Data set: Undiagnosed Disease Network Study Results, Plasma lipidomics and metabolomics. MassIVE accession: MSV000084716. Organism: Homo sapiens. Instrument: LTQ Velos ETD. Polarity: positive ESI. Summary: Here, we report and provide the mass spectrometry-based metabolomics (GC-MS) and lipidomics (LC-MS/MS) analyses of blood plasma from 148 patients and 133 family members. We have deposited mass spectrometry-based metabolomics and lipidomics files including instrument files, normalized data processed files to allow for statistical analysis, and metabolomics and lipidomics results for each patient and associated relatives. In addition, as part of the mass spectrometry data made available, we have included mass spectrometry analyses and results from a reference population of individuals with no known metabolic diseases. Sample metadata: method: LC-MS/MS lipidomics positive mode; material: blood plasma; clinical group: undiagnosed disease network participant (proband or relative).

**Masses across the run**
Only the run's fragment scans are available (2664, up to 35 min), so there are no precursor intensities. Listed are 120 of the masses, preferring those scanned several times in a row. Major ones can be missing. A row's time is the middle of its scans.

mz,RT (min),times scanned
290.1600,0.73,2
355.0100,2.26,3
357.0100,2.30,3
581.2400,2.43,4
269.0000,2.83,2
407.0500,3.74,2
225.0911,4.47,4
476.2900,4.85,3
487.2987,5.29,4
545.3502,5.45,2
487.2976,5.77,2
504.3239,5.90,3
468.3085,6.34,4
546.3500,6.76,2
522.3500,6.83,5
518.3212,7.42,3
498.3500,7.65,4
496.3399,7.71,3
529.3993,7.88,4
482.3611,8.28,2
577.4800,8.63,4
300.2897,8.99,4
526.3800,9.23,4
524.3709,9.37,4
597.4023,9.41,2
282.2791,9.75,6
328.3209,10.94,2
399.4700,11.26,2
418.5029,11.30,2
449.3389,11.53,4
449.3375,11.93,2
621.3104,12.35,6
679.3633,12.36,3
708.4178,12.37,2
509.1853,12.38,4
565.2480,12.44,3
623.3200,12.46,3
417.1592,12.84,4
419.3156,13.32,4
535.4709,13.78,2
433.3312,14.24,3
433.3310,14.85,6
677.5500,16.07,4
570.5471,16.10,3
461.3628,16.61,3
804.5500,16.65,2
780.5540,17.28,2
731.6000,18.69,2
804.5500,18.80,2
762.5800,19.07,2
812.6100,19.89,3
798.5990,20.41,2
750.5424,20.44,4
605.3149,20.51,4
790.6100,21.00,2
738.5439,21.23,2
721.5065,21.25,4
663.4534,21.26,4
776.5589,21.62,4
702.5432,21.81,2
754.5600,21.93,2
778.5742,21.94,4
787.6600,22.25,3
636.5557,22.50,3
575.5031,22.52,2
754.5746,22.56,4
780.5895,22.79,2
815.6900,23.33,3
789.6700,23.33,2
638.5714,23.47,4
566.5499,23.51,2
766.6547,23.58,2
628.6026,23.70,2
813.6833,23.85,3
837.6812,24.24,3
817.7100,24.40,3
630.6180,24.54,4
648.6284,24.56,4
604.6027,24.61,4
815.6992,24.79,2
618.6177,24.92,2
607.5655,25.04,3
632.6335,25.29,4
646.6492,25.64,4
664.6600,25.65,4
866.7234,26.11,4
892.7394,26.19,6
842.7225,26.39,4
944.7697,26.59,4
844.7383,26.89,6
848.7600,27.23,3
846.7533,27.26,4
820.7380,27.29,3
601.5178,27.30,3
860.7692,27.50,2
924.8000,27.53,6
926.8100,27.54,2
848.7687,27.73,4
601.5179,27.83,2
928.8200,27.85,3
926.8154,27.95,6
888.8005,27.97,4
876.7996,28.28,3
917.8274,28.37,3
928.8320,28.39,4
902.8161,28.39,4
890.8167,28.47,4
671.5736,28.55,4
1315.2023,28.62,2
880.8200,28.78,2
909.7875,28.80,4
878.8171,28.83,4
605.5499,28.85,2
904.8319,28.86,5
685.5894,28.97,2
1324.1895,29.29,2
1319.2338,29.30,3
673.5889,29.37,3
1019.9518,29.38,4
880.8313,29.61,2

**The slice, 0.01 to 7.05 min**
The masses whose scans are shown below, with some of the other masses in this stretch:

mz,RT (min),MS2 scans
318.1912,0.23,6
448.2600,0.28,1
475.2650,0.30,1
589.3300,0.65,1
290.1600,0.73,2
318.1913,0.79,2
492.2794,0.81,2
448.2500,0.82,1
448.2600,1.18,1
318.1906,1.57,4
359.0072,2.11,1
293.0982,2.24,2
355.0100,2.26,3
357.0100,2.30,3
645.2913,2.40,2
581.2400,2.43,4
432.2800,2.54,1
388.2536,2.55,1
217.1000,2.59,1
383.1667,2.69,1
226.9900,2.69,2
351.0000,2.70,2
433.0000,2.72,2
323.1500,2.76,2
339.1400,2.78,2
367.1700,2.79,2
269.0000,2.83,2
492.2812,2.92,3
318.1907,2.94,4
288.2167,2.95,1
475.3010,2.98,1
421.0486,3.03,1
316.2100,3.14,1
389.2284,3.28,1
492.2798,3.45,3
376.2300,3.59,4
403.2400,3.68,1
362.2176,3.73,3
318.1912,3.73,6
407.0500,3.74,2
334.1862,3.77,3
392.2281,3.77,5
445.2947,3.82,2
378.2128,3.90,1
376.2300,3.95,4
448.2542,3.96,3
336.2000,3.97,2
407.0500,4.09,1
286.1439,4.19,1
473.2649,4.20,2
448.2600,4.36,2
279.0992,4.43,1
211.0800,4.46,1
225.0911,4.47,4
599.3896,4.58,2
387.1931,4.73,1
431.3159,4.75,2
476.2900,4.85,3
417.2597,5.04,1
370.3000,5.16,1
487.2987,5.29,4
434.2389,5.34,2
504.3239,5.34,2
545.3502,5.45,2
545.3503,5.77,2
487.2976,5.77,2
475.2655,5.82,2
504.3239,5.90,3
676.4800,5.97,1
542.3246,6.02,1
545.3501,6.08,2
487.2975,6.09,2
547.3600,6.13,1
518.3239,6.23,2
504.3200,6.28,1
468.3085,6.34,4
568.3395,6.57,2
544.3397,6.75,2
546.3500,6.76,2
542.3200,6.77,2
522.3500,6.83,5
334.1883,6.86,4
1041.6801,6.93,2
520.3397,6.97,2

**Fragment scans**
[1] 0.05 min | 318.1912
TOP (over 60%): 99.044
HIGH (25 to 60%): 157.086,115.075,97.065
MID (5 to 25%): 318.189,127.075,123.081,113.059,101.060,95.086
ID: Ion C15H28NO6+, likely [M+NH4]+ of C15H24O6; structure open. Confidence 0.93.
Peaks:
  m/z 95.086 C7H11+
  m/z 97.065 C6H9O+
  m/z 99.044 C5H7O2+
  m/z 101.060 C5H9O2+
  m/z 113.059 C6H9O2+
  m/z 115.075 C6H11O2+
  m/z 123.081 C8H11O+
  m/z 127.075 C7H11O2+
  m/z 157.086 C8H13O3+
  m/z 318.189 C15H28NO6+ (precursor)

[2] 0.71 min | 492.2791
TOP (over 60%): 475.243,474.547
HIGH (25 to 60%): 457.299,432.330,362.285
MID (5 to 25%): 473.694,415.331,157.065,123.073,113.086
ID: Best ion formula, uncertain: C23H42NO10+. A better scan would help confirm this.

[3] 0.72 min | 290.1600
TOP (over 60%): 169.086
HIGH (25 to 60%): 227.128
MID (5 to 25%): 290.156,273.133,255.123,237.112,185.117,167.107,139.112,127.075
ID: Ion C13H24NO6+, likely [M+NH4]+ of C13H20O6; structure open. Confidence 0.91.
Peaks:
  m/z 127.075 C7H11O2+
  m/z 139.112 C9H15O+
  m/z 167.107 C10H15O2+
  m/z 169.086 C9H13O3+
  m/z 185.117 C10H17O3+
  m/z 227.128 C12H19O4+ loss of CH5NO2
  m/z 237.112 C13H17O4+ loss of 2 H2O + NH3
  m/z 255.123 C13H19O5+ loss of H2O + NH3
  m/z 273.133 C13H21O6+ loss of NH3
Structure candidates for C13H20O6 [M+NH4]+, most likely first:
  5% 6,8-dioxotridecanedioic acid, O=C(O)CCCCC(=O)CC(=O)CCCCC(=O)O
  3% CCC1CC(=O)OC(C)CC(=O)OC(C)CC(=O)O1
  3% CC(C)(CC(=O)CC(=O)CC(C)(C)C(=O)O)C(=O)O (in silico)
  89% other

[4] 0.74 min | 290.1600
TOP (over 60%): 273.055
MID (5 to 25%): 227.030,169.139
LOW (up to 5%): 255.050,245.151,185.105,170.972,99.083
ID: Ion formula C13H24NO6+; adduct and structure open. A better scan would help confirm this. Much of the strong signal is not assigned to this ion.

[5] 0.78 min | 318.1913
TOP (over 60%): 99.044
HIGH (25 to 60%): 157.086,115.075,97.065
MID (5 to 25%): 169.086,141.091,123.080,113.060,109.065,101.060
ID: Ion formula C15H28NO6+; adduct and structure open. Confidence 0.98.
Peaks:
  m/z 97.065 C6H9O+
  m/z 99.044 C5H7O2+
  m/z 101.060 C5H9O2+
  m/z 109.065 C7H9O+
  m/z 113.060 C6H9O2+
  m/z 115.075 C6H11O2+
  m/z 123.080 C8H11O+
  m/z 141.091 C8H13O2+
  m/z 157.086 C8H13O3+
  m/z 169.086 C9H13O3+

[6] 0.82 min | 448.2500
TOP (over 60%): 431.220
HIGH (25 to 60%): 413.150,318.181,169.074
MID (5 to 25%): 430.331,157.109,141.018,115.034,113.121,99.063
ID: By mass alone: 141.018 C6H5O4+.

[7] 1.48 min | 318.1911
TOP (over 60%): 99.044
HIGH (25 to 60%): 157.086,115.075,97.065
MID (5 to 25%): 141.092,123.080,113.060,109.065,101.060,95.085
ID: Ion formula C15H28NO6+; adduct and structure open. Confidence 0.99.
Peaks:
  m/z 95.085 C7H11+
  m/z 97.065 C6H9O+
  m/z 99.044 C5H7O2+
  m/z 101.060 C5H9O2+
  m/z 109.065 C7H9O+
  m/z 113.060 C6H9O2+
  m/z 115.075 C6H11O2+
  m/z 123.080 C8H11O+
  m/z 141.092 C8H13O2+
  m/z 157.086 C8H13O3+

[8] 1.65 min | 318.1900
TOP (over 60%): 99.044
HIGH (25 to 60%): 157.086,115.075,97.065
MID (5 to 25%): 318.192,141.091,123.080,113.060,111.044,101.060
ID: Ion C15H28NO6+, likely [M+NH4]+ of C15H24O6; structure open. Confidence 0.93.
Peaks:
  m/z 97.065 C6H9O+
  m/z 99.044 C5H7O2+
  m/z 101.060 C5H9O2+
  m/z 111.044 C6H7O2+
  m/z 113.060 C6H9O2+
  m/z 115.075 C6H11O2+
  m/z 123.080 C8H11O+
  m/z 141.091 C8H13O2+
  m/z 157.086 C8H13O3+
  m/z 318.192 C15H28NO6+ (precursor)

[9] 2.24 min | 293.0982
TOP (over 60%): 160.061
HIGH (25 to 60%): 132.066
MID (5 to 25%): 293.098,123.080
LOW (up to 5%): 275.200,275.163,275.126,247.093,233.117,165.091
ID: Best structure, with high confidence: EDTA, O=C(O)CN(CCN(CC(=O)O)CC(=O)O)CC(=O)O (C10H16N2O8, [M+H]+). Confidence 0.91.
Peaks:
  m/z 123.080 C8H11O+
  m/z 132.066 C5H10NO3+
  m/z 160.061 C6H10NO4+ from *CCN(CC(=O)O)CC(=O)O
  m/z 247.093 C9H15N2O6+ loss of CH2O2
  m/z 293.098 C10H17N2O8+ (precursor)
Structure candidates for C10H16N2O8 [M+H]+, most likely first:
  91% EDTA, O=C(O)CN(CCN(CC(=O)O)CC(=O)O)CC(=O)O
  9% other

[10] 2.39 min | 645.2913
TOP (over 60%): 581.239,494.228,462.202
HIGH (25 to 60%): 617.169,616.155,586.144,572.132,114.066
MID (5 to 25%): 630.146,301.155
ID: Ion C35H41N4O8+, likely [M+H]+ of C35H40N4O8; structure open. Confidence 0.90. Class: Tetrapyrroles and derivatives.
Peaks:
  m/z 114.066 C4H8N3O+
  m/z 301.155 C17H21N2O3+
  m/z 462.202 C26H28N3O5+
  m/z 494.228 C27H32N3O6+
  m/z 581.239 C33H33N4O6+
Structure candidates for C35H40N4O8 [M+H]+, most likely first:
  6% C=CC1=C(C)C(CC2=NC(=C3c4[nH]c(Cc5[nH]c(C=O)c(C)c5CCO)c(C)c4C(=O)C3C(=O)OC)C(CCC(=O)O)C2C)NC1=O
  4% C=CC1=C(C)C(=C(OC)c2[nH]c(C(OC)c3[nH]c(C=C4NC(=O)C(C)=C4C=C)c(C)c3CCC(=O)O)c(CCC(=O)O)c2C)NC1=O
  90% other

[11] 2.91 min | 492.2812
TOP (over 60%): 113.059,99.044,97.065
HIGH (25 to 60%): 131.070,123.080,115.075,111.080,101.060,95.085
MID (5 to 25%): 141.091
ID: Ion formula C23H42NO10+; adduct and structure open. Confidence 0.95.
Peaks:
  m/z 95.085 C7H11+
  m/z 97.065 C6H9O+
  m/z 99.044 C5H7O2+
  m/z 101.060 C5H9O2+
  m/z 111.080 C7H11O+
  m/z 113.059 C6H9O2+
  m/z 115.075 C6H11O2+
  m/z 123.080 C8H11O+
  m/z 131.070 C6H11O3+
  m/z 141.091 C8H13O2+

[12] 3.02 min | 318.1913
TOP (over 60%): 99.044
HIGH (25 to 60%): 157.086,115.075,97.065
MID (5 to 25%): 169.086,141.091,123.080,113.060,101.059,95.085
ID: Ion C15H28NO6+, likely [M+NH4]+ of C15H24O6; structure open. Confidence 0.93.
Peaks:
  m/z 95.085 C7H11+
  m/z 97.065 C6H9O+
  m/z 99.044 C5H7O2+
  m/z 101.059 C5H9O2+
  m/z 113.060 C6H9O2+
  m/z 115.075 C6H11O2+
  m/z 123.080 C8H11O+
  m/z 141.091 C8H13O2+
  m/z 157.086 C8H13O3+
  m/z 169.086 C9H13O3+

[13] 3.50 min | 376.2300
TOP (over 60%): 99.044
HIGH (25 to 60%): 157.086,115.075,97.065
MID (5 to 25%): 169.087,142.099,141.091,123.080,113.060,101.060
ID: Formula candidates: C16H35NNaO7+ 0.82. The first would be C16H35NO7 as [M+Na]+. Assuming C16H35NNaO7+: peaks explained: 169.087 C9H13O3+, 157.086 C8H13O3+, 141.091 C8H13O2+, 123.080 C8H11O+, 115.075 C6H11O2+, 113.060 C6H9O2+, 101.060 C5H9O2+, 99.044 C5H7O2+, 97.065 C6H9O+.

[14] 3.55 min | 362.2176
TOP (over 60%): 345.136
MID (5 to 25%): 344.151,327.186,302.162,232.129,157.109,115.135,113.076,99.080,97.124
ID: Best ion formula, uncertain: C17H32NO7+. A better scan would help confirm this. Much of the strong signal is not assigned to this ion.

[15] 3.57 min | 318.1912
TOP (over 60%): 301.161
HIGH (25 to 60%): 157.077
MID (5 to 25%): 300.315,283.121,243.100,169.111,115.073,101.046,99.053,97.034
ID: Best ion formula, uncertain: C15H28NO6+. A better scan would help confirm this.

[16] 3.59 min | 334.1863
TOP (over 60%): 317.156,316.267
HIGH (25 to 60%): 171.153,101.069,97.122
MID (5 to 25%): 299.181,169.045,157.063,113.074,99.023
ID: Best ion formula, uncertain: C15H28NO7+. A better scan would help confirm this.

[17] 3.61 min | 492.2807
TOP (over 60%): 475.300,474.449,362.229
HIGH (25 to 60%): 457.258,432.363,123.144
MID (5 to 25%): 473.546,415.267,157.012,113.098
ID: Best ion formula, uncertain: C23H42NO10+. A better scan would help confirm this.

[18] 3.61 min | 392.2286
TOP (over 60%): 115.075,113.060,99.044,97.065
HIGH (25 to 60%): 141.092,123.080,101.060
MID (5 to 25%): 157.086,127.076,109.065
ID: Best ion formula, uncertain: C18H34NO8+. Confidence 0.64.
Peaks:
  m/z 97.065 C6H9O+
  m/z 99.044 C5H7O2+
  m/z 101.060 C5H9O2+
  m/z 109.065 C7H9O+
  m/z 113.060 C6H9O2+
  m/z 115.075 C6H11O2+
  m/z 123.080 C8H11O+
  m/z 127.076 C7H11O2+
  m/z 141.092 C8H13O2+
  m/z 157.086 C8H13O3+

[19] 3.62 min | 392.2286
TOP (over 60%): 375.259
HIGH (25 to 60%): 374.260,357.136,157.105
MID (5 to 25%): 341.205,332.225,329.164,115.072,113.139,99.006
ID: Not annotated.

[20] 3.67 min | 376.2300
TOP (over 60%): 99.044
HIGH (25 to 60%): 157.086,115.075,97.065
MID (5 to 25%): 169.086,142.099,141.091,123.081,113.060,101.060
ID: Formula candidates: C16H35NNaO7+ 0.80. The first would be C16H35NO7 as [M+Na]+. Assuming C16H35NNaO7+: peaks explained: 169.086 C9H13O3+, 157.086 C8H13O3+, 141.091 C8H13O2+, 123.081 C8H11O+, 115.075 C6H11O2+, 113.060 C6H9O2+, 101.060 C5H9O2+, 99.044 C5H7O2+, 97.065 C6H9O+.

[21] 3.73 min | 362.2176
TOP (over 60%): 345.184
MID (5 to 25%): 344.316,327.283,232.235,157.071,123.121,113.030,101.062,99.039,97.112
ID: Best ion formula, uncertain: C17H32NO7+. A better scan would help confirm this. Much of the strong signal is not assigned to this ion.

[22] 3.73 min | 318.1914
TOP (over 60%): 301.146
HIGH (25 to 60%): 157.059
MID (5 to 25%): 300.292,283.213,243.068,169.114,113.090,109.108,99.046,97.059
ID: Ion formula C15H28NO6+; adduct and structure open. A better scan would help confirm this. Much of the strong signal is not assigned to this ion.

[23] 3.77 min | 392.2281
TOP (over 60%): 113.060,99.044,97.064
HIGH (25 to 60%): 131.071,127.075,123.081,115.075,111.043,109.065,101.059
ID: Best ion formula, uncertain: C18H34NO8+. Confidence 0.64.
Peaks:
  m/z 97.064 C6H9O+
  m/z 99.044 C5H7O2+
  m/z 101.059 C5H9O2+
  m/z 109.065 C7H9O+
  m/z 111.043 C6H7O2+
  m/z 113.060 C6H9O2+
  m/z 115.075 C6H11O2+
  m/z 123.081 C8H11O+
  m/z 127.075 C7H11O2+
  m/z 131.071 C6H11O3+

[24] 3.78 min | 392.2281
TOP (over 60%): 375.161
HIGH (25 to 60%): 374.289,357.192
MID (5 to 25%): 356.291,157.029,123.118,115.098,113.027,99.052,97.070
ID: Best ion formula, uncertain: C18H34NO8+. A better scan would help confirm this.

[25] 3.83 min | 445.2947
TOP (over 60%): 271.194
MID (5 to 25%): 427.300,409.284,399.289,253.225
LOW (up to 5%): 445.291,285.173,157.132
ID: Ion formula C27H41O5+; adduct and structure open. A better scan would help confirm this. Much of the strong signal is not assigned to this ion.

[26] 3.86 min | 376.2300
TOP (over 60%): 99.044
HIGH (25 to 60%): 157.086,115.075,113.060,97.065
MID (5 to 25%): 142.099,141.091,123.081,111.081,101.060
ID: Formula candidates: C16H35NNaO7+ 0.76. The first would be C16H35NO7 as [M+Na]+. Assuming C16H35NNaO7+: peaks explained: 157.086 C8H13O3+, 141.091 C8H13O2+, 123.081 C8H11O+, 115.075 C6H11O2+, 113.060 C6H9O2+, 111.081 C7H11O+, 101.060 C5H9O2+, 99.044 C5H7O2+, 97.065 C6H9O+.

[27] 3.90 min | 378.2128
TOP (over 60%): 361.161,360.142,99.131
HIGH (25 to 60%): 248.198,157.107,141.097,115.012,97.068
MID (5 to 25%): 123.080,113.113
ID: Best ion formula, uncertain: C17H32NO8+. A better scan would help confirm this. Much of the strong signal is not assigned to this ion.

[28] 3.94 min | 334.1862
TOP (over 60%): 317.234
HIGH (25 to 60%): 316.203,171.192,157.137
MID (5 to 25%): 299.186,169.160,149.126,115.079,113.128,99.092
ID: Best ion formula, uncertain: C15H28NO7+. A better scan would help confirm this. Much of the strong signal is not assigned to this ion.

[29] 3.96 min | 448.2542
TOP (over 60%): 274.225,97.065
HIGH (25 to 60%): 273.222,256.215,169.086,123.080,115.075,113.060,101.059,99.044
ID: Best ion formula, uncertain: C21H38NO9+. Confidence 0.59.
Peaks:
  m/z 97.065 C6H9O+
  m/z 99.044 C5H7O2+
  m/z 101.059 C5H9O2+
  m/z 113.060 C6H9O2+
  m/z 115.075 C6H11O2+
  m/z 123.080 C8H11O+
  m/z 169.086 C9H13O3+
  m/z 273.222 C19H29O+

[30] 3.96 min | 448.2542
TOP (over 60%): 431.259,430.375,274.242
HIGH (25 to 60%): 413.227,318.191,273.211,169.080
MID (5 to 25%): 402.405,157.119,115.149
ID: By mass alone: 115.149 C8H19+.

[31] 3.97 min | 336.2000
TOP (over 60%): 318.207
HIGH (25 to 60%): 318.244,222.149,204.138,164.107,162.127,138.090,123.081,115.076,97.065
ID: By mass alone: 164.107 C10H14NO+, 162.127 C11H16N+, 123.081 C8H11O+, 115.076 C6H11O2+, 97.065 C6H9O+.

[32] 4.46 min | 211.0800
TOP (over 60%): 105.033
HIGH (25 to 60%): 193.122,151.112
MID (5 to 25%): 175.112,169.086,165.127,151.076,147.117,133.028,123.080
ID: By mass alone: 151.112 C10H15O+, 147.117 C11H15+, 123.080 C8H11O+.

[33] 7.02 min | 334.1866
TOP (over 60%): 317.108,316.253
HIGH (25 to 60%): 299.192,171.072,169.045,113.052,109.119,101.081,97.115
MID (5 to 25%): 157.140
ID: Best ion formula, uncertain: C15H28NO7+. A better scan would help confirm this.

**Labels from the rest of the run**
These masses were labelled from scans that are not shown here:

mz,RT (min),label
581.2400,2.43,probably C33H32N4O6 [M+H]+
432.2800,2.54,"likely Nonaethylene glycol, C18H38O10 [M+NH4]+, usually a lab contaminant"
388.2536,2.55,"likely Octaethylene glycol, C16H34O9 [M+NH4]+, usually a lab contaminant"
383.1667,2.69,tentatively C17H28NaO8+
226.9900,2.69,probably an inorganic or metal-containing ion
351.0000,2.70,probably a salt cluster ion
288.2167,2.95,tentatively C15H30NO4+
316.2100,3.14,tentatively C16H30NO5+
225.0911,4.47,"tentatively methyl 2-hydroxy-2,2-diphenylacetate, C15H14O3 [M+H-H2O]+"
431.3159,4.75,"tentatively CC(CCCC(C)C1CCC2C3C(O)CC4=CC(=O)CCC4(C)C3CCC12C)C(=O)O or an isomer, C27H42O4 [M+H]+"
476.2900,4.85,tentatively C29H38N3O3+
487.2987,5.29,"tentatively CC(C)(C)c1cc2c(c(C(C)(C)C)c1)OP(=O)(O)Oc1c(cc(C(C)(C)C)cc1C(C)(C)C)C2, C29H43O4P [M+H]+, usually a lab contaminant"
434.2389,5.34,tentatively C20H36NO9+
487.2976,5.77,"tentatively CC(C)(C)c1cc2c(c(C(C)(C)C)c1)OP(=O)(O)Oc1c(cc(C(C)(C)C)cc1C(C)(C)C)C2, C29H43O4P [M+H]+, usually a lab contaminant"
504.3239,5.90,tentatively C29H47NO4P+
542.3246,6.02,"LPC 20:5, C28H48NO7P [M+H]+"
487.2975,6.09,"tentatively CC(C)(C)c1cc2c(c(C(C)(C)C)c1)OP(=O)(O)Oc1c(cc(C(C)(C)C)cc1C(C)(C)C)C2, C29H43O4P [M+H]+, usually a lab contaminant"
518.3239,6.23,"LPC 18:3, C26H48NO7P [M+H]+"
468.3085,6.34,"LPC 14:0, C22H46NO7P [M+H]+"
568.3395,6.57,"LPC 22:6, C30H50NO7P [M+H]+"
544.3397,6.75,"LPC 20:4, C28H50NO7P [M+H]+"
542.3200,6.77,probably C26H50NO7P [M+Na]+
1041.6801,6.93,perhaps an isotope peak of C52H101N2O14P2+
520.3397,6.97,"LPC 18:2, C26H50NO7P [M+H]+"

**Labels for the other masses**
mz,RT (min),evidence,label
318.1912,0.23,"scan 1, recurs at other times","probably C15H24O6 [M+NH4]+ (perhaps background, or a peak's tail)"
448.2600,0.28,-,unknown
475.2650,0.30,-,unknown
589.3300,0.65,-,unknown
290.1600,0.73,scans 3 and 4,probably C13H20O6 [M+NH4]+
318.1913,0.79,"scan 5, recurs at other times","C15H28NO6+ (perhaps background, or a peak's tail)"
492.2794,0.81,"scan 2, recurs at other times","tentatively C23H42NO10+ (perhaps background, or a peak's tail)"
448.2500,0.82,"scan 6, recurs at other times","unknown (perhaps background, or a peak's tail)"
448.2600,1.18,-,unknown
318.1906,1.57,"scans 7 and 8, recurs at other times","probably C15H24O6 [M+NH4]+ (perhaps background, or a peak's tail)"
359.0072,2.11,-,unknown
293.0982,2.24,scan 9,"EDTA, C10H16N2O8 [M+H]+, usually a lab contaminant"
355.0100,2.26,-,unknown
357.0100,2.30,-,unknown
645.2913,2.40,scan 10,probably C35H40N4O8 [M+H]+
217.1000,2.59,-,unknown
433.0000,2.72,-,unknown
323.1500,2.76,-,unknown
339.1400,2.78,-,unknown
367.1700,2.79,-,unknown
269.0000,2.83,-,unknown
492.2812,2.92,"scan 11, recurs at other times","C23H42NO10+ (perhaps background, or a peak's tail)"
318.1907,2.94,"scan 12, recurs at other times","probably C15H24O6 [M+NH4]+ (perhaps background, or a peak's tail)"
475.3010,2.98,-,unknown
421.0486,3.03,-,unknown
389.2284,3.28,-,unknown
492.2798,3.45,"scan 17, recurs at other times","tentatively C23H42NO10+ (perhaps background, or a peak's tail)"
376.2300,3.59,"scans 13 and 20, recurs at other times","unknown (perhaps background, or a peak's tail)"
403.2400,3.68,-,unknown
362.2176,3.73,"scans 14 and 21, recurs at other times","tentatively C17H32NO7+ (the spectrum may be mixed) (perhaps background, or a peak's tail)"
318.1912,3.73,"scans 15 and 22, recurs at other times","tentatively C15H28NO6+ (perhaps background, or a peak's tail)"
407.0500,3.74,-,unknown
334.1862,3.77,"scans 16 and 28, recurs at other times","tentatively C15H28NO7+ (perhaps background, or a peak's tail)"
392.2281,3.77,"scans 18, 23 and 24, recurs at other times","tentatively C18H34NO8+ (perhaps background, or a peak's tail)"
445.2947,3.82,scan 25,probably C27H41O5+ (the spectrum may be mixed)
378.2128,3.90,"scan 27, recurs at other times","tentatively C17H32NO8+ (the spectrum may be mixed) (perhaps background, or a peak's tail)"
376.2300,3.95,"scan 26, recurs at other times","unknown (perhaps background, or a peak's tail)"
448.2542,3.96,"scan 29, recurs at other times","tentatively C21H38NO9+ (perhaps background, or a peak's tail)"
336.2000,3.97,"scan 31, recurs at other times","unknown (perhaps background, or a peak's tail)"
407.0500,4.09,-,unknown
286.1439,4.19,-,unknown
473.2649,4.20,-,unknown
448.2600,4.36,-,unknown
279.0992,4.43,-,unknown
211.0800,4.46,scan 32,unknown
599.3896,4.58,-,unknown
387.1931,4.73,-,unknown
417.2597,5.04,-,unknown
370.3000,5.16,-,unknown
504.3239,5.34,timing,"probably [M+NH4]+ of the molecule that gives 487.2987 (C29H43O4P), usually a lab contaminant"
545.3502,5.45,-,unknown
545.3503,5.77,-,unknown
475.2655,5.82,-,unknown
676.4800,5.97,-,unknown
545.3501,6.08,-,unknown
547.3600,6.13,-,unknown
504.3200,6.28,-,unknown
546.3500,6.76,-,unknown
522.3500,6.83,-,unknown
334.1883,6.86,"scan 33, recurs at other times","tentatively C15H28NO7+ (perhaps background, or a peak's tail)"

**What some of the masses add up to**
- At 5.29 min, 2 masses probably come from one molecule, tentatively CC(C)(C)c1cc2c(c(C(C)(C)C)c1)OP(=O)(O)Oc1c(cc(C(C)(C)C)cc1C(C)(C)C)C2 (C29H43O4P), usually a lab contaminant: 487.2987 [M+H]+ and 504.3239 [M+NH4]+.